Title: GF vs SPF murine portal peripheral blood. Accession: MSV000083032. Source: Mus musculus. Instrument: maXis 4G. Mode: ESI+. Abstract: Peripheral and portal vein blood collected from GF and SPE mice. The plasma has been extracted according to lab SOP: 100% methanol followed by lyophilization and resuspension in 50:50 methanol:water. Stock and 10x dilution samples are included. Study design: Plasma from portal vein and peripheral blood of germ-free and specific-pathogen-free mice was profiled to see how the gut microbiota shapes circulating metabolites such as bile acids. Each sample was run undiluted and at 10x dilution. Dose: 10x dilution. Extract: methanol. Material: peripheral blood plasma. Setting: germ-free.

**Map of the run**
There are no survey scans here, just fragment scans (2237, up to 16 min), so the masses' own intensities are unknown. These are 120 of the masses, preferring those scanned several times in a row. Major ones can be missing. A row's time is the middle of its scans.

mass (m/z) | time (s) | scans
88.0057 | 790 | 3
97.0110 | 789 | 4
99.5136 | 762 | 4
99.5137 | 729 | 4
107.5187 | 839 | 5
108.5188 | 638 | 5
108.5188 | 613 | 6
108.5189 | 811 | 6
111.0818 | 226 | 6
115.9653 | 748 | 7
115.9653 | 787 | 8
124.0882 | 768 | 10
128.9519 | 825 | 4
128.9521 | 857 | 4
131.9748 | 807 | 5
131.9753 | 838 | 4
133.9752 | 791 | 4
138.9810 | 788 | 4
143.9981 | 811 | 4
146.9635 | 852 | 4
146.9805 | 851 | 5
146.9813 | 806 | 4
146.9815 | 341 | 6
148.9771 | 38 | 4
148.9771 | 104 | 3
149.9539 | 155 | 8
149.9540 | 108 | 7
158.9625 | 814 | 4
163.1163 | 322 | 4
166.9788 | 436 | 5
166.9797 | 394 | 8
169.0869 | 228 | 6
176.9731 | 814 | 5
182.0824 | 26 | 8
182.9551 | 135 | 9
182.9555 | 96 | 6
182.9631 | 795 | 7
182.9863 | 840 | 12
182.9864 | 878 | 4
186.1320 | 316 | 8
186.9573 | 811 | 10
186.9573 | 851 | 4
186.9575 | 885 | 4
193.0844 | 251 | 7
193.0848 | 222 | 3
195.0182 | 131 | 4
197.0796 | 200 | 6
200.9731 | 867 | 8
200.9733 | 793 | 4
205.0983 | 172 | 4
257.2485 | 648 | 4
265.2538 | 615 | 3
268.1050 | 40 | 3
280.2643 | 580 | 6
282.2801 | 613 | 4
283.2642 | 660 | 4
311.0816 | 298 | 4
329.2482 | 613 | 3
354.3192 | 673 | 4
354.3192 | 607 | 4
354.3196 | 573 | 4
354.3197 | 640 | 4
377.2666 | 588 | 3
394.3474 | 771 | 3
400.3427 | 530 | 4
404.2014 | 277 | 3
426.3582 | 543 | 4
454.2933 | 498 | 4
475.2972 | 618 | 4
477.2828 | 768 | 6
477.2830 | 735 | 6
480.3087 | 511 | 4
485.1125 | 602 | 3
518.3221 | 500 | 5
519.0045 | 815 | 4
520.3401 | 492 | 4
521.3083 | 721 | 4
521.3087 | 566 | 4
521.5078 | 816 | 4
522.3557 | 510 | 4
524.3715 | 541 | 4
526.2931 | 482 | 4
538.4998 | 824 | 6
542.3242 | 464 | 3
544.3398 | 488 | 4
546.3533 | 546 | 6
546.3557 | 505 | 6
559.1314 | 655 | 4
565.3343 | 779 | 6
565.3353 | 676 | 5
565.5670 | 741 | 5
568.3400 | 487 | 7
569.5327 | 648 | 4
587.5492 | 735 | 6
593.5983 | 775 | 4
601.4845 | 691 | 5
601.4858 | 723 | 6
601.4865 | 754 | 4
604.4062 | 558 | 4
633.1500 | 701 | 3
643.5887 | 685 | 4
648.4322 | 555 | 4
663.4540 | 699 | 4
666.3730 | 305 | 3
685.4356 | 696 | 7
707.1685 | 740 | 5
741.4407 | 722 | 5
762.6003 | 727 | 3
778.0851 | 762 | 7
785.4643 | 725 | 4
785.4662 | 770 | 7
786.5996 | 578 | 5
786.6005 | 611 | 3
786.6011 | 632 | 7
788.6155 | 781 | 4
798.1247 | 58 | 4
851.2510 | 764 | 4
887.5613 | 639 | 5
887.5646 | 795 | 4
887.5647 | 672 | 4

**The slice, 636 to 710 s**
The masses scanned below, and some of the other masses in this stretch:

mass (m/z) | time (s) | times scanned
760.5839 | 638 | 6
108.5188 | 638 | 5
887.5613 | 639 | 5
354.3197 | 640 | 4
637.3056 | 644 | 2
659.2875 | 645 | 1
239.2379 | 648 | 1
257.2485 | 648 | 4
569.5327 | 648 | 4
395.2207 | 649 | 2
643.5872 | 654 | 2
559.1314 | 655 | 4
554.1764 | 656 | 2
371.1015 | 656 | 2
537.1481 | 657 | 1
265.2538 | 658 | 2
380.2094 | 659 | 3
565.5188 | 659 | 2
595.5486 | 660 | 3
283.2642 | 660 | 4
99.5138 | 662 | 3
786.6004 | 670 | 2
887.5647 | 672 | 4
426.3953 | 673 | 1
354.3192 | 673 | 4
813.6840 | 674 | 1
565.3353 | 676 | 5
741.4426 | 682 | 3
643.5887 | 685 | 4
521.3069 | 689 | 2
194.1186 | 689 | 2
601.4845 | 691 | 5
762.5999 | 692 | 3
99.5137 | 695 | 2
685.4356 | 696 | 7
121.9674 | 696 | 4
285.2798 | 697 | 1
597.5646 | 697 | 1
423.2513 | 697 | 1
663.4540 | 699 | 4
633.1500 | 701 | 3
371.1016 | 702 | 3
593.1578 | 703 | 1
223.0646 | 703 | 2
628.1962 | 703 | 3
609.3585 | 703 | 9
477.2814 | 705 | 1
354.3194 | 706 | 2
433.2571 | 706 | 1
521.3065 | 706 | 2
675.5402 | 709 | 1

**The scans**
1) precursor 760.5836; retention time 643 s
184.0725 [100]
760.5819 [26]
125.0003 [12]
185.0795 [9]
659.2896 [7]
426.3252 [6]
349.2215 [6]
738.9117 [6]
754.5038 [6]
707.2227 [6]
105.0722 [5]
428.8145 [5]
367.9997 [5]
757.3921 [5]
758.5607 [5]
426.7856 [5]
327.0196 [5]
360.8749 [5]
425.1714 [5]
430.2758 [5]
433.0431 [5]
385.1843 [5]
Composition C42H83NO8P+; not identified further.

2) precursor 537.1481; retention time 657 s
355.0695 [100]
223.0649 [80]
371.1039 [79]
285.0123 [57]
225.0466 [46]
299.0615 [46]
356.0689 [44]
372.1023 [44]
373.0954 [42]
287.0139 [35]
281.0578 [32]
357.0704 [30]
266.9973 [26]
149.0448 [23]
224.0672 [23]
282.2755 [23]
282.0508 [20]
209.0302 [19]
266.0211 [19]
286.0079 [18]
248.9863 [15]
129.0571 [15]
Likely siloxane background ion.

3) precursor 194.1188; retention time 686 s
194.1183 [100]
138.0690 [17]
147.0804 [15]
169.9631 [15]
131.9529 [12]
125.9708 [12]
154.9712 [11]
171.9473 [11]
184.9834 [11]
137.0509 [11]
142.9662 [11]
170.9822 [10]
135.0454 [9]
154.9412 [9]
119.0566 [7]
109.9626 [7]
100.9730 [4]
Best ion formula, uncertain: C11H16NO2+. This spectrum alone may not be enough to confirm it.

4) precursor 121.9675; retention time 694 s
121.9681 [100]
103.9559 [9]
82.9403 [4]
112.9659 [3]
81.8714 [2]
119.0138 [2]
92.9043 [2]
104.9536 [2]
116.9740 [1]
Likely inorganic or metal-containing ion.

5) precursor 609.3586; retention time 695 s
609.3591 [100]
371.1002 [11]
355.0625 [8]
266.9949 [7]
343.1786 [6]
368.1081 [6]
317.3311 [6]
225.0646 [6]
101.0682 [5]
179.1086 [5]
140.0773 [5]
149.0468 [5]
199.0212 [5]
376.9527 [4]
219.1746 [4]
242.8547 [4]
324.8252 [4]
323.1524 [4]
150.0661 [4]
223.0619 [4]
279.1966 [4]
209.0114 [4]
Likely siloxane background ion. A better scan would help confirm this.

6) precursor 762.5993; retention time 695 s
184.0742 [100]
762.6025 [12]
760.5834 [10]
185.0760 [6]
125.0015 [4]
PC 34:0, C42H84NO8P, [M+H]+; phosphatidylcholine by its class-specific fragments.
Peaks:
  762.6025: precursor
  184.0742: C5H15NO4P+
  125.0015: C2H6O4P+

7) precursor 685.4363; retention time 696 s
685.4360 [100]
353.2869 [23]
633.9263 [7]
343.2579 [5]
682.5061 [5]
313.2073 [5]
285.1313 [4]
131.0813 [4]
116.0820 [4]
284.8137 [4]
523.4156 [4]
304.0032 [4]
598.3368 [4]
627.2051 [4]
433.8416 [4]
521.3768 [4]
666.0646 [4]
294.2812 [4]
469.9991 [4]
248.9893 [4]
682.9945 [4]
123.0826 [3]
Composition C42H63NaO4P+; not identified further. This ion alone may not settle the call.

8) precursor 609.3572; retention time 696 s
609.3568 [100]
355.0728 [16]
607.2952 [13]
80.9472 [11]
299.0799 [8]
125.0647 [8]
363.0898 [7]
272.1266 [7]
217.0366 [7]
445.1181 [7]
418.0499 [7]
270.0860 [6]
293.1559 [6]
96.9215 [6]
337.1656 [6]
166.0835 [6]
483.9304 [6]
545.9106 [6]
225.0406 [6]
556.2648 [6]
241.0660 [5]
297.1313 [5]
Likely siloxane background ion. A better scan would help confirm this.

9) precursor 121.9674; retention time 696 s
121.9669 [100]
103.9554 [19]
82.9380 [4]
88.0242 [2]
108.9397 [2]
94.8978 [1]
Likely inorganic or metal-containing ion.

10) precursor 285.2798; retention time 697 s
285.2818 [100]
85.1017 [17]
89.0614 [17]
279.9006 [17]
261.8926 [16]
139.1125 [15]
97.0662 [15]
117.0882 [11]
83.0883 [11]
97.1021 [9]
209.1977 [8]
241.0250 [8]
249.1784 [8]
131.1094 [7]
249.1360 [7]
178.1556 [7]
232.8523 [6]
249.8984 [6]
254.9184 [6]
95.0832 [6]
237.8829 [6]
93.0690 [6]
Tentatively the lipid FA 18:0 (C18H36O2, [M+H]+).

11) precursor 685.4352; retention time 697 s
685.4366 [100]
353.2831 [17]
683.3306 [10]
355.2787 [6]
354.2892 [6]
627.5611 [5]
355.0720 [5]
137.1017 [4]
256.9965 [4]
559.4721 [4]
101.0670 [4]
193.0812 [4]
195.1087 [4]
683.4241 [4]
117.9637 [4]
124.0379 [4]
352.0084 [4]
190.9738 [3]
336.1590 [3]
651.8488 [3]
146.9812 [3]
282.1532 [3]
Best ion formula, uncertain: C42H63NaO4P+. This ion alone may not settle the call.

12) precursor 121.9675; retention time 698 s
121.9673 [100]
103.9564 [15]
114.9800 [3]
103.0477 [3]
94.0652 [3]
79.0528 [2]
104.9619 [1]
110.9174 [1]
Likely inorganic or metal-containing ion.

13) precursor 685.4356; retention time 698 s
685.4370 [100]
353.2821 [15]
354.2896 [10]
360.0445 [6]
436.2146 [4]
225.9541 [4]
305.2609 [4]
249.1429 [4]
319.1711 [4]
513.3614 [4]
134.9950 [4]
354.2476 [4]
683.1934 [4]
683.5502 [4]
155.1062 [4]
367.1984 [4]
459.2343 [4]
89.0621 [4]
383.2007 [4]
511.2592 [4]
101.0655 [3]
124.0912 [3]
Best ion formula, uncertain: C42H63NaO4P+. This ion alone may not settle the call.

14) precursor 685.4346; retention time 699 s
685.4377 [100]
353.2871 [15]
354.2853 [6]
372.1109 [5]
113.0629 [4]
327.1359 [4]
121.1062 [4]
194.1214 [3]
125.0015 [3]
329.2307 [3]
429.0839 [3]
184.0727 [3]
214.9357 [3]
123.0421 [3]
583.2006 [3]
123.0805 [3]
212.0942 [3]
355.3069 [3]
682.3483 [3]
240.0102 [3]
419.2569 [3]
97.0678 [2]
Best ion formula, uncertain: C42H63NaO4P+. This ion alone may not settle the call.

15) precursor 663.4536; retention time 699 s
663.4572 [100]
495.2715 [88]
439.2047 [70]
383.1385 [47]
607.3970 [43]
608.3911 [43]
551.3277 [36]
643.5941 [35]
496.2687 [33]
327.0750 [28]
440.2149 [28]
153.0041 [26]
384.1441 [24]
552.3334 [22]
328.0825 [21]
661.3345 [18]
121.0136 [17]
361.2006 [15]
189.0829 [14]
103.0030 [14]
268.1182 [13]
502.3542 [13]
[M+H]+ of C42H63O4P; a weak lead is Tris(2,4-di-tert-butylphenyl)phosphate, CC(C)(C)c1ccc(OP(=O)(Oc2ccc(C(C)(C)C)cc2C(C)(C)C)Oc2ccc(C(C)(C)C)cc2C(C)(C)C)c(C(C)(C)C)c1 or something close to it.

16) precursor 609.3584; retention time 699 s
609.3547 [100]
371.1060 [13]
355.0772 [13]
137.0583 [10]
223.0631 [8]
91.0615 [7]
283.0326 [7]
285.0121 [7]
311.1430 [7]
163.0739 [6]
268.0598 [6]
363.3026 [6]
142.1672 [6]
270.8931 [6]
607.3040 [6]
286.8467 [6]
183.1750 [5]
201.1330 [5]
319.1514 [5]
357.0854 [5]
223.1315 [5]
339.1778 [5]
Likely siloxane background ion. A better scan would help confirm this.

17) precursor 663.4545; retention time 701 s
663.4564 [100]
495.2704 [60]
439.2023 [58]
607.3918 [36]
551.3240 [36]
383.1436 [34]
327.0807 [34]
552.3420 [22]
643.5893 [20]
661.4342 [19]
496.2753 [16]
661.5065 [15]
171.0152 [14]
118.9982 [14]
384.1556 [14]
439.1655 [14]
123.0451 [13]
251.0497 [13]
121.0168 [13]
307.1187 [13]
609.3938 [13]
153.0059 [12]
[M+H]+ of C42H63O4P; a weak lead is Tris(2,4-di-tert-butylphenyl)phosphate, CC(C)(C)c1ccc(OP(=O)(Oc2ccc(C(C)(C)C)cc2C(C)(C)C)Oc2ccc(C(C)(C)C)cc2C(C)(C)C)c(C(C)(C)C)c1 or something close to it.

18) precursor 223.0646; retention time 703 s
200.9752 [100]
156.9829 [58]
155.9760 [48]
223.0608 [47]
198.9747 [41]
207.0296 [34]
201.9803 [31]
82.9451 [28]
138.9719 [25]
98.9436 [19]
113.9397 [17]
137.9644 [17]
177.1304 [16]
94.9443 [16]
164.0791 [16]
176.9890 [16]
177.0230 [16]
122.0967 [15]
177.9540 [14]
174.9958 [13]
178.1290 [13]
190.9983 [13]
Mass differences fit C2H6O to 177.0230.

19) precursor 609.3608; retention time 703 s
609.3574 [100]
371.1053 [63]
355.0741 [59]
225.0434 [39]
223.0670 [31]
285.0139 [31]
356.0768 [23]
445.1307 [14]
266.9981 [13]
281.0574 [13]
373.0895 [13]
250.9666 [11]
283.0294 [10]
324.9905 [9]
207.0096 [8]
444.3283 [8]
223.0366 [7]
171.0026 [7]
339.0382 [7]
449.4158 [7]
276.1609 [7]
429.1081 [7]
Likely siloxane background ion. A better scan would help confirm this.

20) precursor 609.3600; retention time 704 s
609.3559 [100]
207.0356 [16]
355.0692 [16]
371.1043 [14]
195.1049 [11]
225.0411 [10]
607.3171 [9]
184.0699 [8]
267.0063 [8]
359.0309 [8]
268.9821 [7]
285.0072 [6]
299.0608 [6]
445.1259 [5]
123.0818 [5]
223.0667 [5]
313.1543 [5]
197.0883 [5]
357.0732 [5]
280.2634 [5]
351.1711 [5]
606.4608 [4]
Likely siloxane background ion. A better scan would help confirm this.

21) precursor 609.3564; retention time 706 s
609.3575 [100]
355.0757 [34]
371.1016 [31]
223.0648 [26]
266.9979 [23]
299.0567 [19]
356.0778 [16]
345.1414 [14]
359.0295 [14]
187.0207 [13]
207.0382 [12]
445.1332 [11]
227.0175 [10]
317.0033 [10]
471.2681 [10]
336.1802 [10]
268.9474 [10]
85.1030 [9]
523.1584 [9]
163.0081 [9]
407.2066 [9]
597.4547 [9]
Likely siloxane background ion. A better scan would help confirm this.

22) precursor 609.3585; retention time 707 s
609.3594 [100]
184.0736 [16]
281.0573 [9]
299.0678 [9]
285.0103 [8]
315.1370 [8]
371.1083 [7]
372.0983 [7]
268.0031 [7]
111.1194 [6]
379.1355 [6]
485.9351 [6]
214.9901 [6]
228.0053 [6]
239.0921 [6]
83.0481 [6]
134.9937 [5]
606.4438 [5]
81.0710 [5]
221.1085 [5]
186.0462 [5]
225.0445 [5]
Likely siloxane background ion. A better scan would help confirm this.

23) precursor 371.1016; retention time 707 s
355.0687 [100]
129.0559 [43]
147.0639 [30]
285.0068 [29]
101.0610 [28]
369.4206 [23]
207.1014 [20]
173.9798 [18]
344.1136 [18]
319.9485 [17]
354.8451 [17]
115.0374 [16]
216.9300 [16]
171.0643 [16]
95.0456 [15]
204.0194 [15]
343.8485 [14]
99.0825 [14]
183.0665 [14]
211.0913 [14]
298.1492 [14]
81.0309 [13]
Not annotated.

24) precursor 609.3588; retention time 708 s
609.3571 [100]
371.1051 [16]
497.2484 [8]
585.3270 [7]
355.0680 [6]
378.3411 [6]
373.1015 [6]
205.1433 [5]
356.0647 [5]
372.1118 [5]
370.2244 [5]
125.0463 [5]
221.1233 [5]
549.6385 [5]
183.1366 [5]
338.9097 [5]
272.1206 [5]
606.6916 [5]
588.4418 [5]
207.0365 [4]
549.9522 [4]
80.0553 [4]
Likely siloxane background ion. A better scan would help confirm this.

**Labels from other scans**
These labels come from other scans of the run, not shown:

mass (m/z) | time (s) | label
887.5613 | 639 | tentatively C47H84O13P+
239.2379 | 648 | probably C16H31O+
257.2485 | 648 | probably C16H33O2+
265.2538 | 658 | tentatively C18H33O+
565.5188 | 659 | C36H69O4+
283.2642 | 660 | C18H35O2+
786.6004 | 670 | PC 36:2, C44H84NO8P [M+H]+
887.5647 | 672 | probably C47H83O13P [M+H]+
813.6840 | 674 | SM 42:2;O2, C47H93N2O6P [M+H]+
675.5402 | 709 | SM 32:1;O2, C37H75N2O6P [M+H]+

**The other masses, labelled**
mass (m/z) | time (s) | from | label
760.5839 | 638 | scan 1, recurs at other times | probably C42H83NO8P+ (perhaps background, or a peak's tail)
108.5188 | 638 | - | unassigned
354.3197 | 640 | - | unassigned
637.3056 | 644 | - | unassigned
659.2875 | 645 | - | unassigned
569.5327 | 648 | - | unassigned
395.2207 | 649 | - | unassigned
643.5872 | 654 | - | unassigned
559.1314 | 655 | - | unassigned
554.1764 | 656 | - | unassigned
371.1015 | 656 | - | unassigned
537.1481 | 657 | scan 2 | probably a siloxane background ion
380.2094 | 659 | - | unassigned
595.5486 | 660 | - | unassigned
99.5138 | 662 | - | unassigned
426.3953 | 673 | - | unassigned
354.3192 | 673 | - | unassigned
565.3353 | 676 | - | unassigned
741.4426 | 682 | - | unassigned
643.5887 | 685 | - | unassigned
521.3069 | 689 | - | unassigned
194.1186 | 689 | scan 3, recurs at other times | tentatively C11H16NO2+ (perhaps background, or a peak's tail)
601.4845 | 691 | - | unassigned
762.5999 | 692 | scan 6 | PC 34:0, C42H84NO8P [M+H]+
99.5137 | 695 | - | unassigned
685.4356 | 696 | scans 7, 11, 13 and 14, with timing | probably [M+Na]+ of the molecule that gives 663.4540 (tentatively Tris(2,4-di-tert-butylphenyl)phosphate or an isomer), usually a lab contaminant
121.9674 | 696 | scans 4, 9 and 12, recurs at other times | probably an inorganic or metal-containing ion (perhaps background, or a peak's tail)
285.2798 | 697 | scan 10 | tentatively FA 18:0, C18H36O2 [M+H]+
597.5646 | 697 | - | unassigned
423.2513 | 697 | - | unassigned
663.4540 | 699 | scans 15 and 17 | tentatively Tris(2,4-di-tert-butylphenyl)phosphate or an isomer, C42H63O4P [M+H]+, usually a lab contaminant
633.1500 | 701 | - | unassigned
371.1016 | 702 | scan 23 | unassigned
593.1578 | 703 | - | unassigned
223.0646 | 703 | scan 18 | unassigned
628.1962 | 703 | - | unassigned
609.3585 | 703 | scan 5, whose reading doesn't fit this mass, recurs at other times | unassigned (perhaps background, or a peak's tail)
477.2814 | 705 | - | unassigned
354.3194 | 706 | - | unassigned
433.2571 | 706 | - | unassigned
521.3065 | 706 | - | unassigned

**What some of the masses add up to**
- At 699 s, 2 masses probably come from one molecule, tentatively Tris(2,4-di-tert-butylphenyl)phosphate or an isomer (C42H63O4P), usually a lab contaminant: 663.4540 [M+H]+ and 685.4356 [M+Na]+.